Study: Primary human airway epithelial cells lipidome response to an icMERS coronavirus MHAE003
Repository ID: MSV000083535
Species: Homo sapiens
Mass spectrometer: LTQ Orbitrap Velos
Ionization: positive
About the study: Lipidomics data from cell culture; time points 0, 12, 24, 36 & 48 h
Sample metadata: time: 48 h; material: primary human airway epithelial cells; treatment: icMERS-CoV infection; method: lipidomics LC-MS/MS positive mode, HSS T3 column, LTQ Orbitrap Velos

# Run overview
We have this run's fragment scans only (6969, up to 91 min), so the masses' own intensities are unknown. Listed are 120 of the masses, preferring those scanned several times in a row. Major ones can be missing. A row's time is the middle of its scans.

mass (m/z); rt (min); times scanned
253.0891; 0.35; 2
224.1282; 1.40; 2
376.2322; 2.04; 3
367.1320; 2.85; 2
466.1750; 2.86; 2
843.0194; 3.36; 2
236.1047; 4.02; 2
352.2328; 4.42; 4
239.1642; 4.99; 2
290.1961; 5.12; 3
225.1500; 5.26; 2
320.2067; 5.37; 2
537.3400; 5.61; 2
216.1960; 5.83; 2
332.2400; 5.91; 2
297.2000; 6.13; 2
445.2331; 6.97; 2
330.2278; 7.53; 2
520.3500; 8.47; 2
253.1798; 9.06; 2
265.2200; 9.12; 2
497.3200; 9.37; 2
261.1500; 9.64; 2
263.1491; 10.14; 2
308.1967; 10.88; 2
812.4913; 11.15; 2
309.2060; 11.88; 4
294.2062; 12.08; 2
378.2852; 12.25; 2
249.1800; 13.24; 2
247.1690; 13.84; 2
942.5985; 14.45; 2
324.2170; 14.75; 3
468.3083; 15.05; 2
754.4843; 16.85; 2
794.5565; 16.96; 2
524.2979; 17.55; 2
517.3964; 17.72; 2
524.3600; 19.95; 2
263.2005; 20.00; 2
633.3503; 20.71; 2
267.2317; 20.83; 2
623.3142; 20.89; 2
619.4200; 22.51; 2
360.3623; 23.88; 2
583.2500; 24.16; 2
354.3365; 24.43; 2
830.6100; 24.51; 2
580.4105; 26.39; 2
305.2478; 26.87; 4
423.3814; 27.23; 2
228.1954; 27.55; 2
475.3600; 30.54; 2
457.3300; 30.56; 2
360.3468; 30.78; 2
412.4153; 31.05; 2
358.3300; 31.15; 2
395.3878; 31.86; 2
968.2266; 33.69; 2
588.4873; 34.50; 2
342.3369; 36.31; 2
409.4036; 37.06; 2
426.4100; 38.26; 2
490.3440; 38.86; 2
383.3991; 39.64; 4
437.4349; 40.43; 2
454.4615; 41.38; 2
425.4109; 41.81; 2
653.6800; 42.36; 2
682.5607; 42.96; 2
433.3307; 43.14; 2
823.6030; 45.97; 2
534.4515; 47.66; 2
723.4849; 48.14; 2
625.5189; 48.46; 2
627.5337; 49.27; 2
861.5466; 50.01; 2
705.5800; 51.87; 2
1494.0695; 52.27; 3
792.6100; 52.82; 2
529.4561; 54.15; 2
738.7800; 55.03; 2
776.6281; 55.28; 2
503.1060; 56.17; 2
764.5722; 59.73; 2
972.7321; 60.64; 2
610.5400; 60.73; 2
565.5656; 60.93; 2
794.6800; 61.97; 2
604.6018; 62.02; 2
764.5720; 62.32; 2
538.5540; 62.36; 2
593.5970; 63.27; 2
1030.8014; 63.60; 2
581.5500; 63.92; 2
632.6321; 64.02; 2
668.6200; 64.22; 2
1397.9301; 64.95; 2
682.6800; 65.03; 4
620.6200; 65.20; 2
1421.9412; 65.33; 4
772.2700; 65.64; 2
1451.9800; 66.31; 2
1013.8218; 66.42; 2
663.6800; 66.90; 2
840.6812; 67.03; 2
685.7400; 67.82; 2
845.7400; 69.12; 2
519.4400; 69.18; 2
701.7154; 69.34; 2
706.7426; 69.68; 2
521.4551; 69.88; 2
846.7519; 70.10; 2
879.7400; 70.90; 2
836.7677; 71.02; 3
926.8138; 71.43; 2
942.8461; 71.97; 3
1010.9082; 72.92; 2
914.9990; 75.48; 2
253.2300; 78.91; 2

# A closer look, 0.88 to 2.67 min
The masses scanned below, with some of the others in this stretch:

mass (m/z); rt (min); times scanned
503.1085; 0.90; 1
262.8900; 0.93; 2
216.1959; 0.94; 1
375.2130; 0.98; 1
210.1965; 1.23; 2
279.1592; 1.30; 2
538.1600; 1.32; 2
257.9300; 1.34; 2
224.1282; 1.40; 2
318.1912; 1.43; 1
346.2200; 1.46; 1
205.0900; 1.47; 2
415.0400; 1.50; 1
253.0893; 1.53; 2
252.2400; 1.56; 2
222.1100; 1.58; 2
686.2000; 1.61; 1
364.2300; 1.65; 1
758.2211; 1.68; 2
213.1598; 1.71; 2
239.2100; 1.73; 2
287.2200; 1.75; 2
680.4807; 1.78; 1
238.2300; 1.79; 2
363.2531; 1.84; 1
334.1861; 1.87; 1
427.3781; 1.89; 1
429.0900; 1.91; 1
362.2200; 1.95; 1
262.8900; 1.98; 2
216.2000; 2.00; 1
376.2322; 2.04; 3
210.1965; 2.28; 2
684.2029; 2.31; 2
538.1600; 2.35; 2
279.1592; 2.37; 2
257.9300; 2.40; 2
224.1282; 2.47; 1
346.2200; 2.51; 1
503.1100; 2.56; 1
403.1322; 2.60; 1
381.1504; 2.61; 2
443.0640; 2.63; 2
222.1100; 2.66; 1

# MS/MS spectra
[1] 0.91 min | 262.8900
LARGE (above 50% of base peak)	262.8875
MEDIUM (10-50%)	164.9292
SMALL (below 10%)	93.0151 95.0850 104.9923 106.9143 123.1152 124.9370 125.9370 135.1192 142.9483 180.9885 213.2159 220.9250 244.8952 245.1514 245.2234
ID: Reads as inorganic or metal-containing ion. Estimated probability 0.80.

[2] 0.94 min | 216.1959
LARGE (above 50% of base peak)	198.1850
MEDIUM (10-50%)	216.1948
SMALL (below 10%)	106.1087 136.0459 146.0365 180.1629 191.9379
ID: Ion C12H26NO2+, likely [M+H]+ of C12H25NO2; structure open. Estimated probability 0.94.
Annotated peaks:
- m/z 198.1850 C12H24NO+ (H2O lost)
- m/z 216.1948 C12H26NO2+ (precursor)

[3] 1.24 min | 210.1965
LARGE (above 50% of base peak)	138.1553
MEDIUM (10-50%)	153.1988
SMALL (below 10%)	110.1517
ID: The ion is C12H24N3+. A better scan would help confirm this. Much of the strong signal is not assigned to this ion.

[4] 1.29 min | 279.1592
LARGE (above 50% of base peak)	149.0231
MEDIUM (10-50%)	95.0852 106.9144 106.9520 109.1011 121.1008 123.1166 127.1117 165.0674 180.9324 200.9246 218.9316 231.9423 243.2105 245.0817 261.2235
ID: Ion C16H23O4+, likely [M+H]+ of C16H22O4; structure open. Estimated probability 0.88. Class: Benzene and substituted derivatives.
Chance of each structure for C16H22O4 [M+H]+:
- Dibutyl phthalate, CCCCOC(=O)c1ccccc1C(=O)OCCCC 13%
- Diisobutyl phthalate, CC(C)COC(=O)c1ccccc1C(=O)OCC(C)C 4%
- Octyl hydrogen phthalate, CCCCCCCCOC(=O)c1ccccc1C(=O)O 4%
- none of these 79%
Annotated peaks:
- m/z 95.0852 C7H11+
- m/z 109.1011 C8H13+
- m/z 121.1008 C9H13+
- m/z 123.1166 C9H15+
- m/z 127.1117 C8H15O+
- m/z 149.0231 C8H5O3+

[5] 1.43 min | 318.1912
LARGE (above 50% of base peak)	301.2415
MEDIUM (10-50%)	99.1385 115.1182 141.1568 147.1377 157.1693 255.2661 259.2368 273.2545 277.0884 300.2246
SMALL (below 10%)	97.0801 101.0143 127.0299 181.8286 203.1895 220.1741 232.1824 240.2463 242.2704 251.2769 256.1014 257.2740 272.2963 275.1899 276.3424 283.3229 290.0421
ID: By mass alone: 157.1693 C9H21N2+, 147.1377 C8H19O2+. Formula: undetermined. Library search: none.

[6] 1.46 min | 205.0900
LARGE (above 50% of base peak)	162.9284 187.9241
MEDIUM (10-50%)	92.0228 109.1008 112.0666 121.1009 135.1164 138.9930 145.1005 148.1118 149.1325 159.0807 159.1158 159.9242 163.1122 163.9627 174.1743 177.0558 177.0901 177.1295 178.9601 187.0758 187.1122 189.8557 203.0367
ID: By mass alone: 145.1005 C11H13+, 109.1008 C8H13+. Formula: undetermined. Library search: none.

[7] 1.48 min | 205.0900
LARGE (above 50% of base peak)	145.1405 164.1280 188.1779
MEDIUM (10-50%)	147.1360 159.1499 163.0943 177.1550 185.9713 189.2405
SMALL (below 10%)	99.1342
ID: Formula: undetermined. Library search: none.

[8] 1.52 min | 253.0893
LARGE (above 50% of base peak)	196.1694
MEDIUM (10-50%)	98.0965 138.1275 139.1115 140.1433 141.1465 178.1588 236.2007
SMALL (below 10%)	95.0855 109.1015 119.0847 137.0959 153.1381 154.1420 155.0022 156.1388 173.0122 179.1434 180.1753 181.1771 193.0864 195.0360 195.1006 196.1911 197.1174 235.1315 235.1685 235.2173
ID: Formula: undetermined. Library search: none.

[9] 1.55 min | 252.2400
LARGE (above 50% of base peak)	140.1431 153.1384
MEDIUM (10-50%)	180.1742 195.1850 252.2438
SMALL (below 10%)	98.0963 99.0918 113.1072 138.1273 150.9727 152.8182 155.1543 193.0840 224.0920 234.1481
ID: Ion C15H30N3+, likely [M+H]+ of C15H29N3; structure open. Estimated probability 0.76.
Annotated peaks:
- m/z 138.1273 C9H16N+
- m/z 140.1431 C9H18N+
- m/z 153.1384 C9H17N2+ (C6H13N lost)
- m/z 155.1543 C9H19N2+ (C6H11N lost)
- m/z 180.1742 C12H22N+ (C3H8N2 lost)
- m/z 195.1850 C12H23N2+ (C3H7N lost)
- m/z 252.2438 C15H30N3+ (precursor)

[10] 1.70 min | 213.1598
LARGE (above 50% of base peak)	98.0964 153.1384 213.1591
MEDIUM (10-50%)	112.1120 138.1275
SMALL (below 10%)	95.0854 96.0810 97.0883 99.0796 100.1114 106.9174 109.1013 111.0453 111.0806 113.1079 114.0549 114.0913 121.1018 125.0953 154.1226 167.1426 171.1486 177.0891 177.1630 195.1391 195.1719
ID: Ion C11H21N2O2+, likely [M+H]+ of C11H20N2O2; structure open. Estimated probability 0.89.
Annotated peaks:
- m/z 96.0810 C6H10N+
- m/z 98.0964 C6H12N+
- m/z 112.1120 C7H14N+
- m/z 138.1275 C9H16N+ (C2H5NO2 lost)
- m/z 153.1384 C9H17N2+ (C2H4O2 lost)
- m/z 213.1591 C11H21N2O2+ (precursor)

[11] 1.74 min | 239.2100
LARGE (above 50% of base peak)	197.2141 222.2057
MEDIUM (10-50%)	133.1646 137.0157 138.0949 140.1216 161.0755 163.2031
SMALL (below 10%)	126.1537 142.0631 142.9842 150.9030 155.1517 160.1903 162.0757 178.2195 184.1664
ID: Tentative composition C14H27N2O+. A better scan would help confirm this. Much of the strong signal is not assigned to this ion.

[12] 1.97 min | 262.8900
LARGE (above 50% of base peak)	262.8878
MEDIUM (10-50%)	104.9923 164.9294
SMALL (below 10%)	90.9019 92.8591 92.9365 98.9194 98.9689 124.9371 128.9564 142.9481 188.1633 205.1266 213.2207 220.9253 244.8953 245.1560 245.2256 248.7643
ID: Reads as inorganic or metal-containing ion. Estimated probability 0.80.

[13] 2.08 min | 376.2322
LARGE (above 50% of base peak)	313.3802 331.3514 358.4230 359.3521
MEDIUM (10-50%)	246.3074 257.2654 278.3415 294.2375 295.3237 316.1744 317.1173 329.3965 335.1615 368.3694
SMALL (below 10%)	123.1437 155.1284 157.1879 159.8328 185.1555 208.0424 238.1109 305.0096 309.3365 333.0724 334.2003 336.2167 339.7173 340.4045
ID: By mass alone: 155.1284 C7H15N4+. Formula: undetermined. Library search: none.

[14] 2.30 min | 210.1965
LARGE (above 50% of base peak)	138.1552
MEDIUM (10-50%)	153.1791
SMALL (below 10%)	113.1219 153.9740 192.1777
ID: The ion is C12H24N3+. A better scan would help confirm this. Much of the strong signal is not assigned to this ion.

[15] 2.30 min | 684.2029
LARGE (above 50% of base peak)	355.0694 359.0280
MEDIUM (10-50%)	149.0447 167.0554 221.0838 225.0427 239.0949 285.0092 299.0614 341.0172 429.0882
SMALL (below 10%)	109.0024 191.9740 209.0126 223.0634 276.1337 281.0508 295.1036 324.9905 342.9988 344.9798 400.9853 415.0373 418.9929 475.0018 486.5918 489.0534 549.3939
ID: Reads as siloxane background ion. Estimated probability 0.95.

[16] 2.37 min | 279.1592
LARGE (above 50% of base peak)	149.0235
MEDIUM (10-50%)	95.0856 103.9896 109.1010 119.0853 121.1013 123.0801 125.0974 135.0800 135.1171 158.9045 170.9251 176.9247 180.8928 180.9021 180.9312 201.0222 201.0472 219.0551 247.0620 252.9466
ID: Ion C16H23O4+, likely [M+H]+ of C16H22O4; structure open. Estimated probability 0.86. Class: Benzene and substituted derivatives.
Chance of each structure for C16H22O4 [M+H]+:
- Dibutyl phthalate, CCCCOC(=O)c1ccccc1C(=O)OCCCC 13%
- Octyl hydrogen phthalate, CCCCCCCCOC(=O)c1ccccc1C(=O)O 3%
- none of these 84%
Annotated peaks:
- m/z 95.0856 C7H11+
- m/z 109.1010 C8H13+
- m/z 119.0853 C9H11+
- m/z 121.1013 C9H13+
- m/z 123.0801 C8H11O+
- m/z 135.0800 C9H11O+
- m/z 135.1171 C10H15+
- m/z 149.0235 C8H5O3+

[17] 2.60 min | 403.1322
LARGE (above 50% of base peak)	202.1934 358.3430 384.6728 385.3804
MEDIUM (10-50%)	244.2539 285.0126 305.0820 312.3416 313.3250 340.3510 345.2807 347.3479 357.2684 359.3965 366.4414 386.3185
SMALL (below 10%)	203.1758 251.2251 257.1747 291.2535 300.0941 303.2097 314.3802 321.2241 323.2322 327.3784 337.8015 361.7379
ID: The ion is C14H24N2NaO10+. Another ion of the same compound would help confirm this.

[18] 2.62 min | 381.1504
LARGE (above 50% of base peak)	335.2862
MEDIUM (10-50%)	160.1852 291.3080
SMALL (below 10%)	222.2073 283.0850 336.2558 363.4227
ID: Tentative composition C14H25N2O10+. Much of the strong signal is not assigned to this ion.

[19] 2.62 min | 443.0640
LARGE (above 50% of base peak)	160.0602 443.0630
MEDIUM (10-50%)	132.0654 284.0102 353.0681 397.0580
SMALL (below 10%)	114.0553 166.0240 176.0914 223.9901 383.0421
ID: Precursor loses CH2O2 to 397.0580. By mass alone: 132.0654 C5H10NO3+. Tentative formulas, best first: C21H16ClN2O7+, score 0.10. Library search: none.

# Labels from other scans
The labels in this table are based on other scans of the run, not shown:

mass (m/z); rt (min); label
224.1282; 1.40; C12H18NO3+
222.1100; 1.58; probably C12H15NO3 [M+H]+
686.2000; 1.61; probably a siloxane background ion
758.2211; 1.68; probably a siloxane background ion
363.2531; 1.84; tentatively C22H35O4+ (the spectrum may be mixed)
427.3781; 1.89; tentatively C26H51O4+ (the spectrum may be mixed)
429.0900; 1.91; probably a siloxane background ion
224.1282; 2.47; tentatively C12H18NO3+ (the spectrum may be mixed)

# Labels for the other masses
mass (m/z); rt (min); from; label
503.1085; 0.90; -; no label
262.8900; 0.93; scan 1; probably an inorganic or metal-containing ion
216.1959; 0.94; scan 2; probably C12H25NO2 [M+H]+
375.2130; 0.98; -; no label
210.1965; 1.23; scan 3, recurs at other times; probably C12H24N3+ (the spectrum may be mixed) (perhaps background, or a peak's tail)
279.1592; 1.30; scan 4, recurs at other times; probably C16H22O4 [M+H]+ (perhaps background, or a peak's tail)
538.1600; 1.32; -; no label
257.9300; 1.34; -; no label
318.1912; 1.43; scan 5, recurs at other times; no label (perhaps background, or a peak's tail)
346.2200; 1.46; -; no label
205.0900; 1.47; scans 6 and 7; no label
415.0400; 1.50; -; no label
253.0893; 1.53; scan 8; no label
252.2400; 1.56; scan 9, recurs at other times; probably C15H29N3 [M+H]+ (perhaps background, or a peak's tail)
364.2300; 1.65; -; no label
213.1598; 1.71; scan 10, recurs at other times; probably C11H20N2O2 [M+H]+ (perhaps background, or a peak's tail)
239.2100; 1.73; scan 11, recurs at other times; tentatively C14H27N2O+ (the spectrum may be mixed) (perhaps background, or a peak's tail)
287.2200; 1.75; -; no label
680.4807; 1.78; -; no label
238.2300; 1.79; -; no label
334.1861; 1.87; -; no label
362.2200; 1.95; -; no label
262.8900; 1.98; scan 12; probably an inorganic or metal-containing ion
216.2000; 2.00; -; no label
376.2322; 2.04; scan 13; no label
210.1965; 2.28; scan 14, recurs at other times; probably C12H24N3+ (the spectrum may be mixed) (perhaps background, or a peak's tail)
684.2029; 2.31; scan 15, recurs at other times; probably a siloxane background ion (perhaps background, or a peak's tail)
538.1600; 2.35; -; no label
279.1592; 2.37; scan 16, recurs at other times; probably C16H22O4 [M+H]+ (perhaps background, or a peak's tail)
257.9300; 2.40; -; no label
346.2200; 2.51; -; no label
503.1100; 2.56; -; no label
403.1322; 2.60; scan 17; probably C14H24N2NaO10+
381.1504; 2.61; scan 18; tentatively C14H25N2O10+ (the spectrum may be mixed)
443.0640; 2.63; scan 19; no label
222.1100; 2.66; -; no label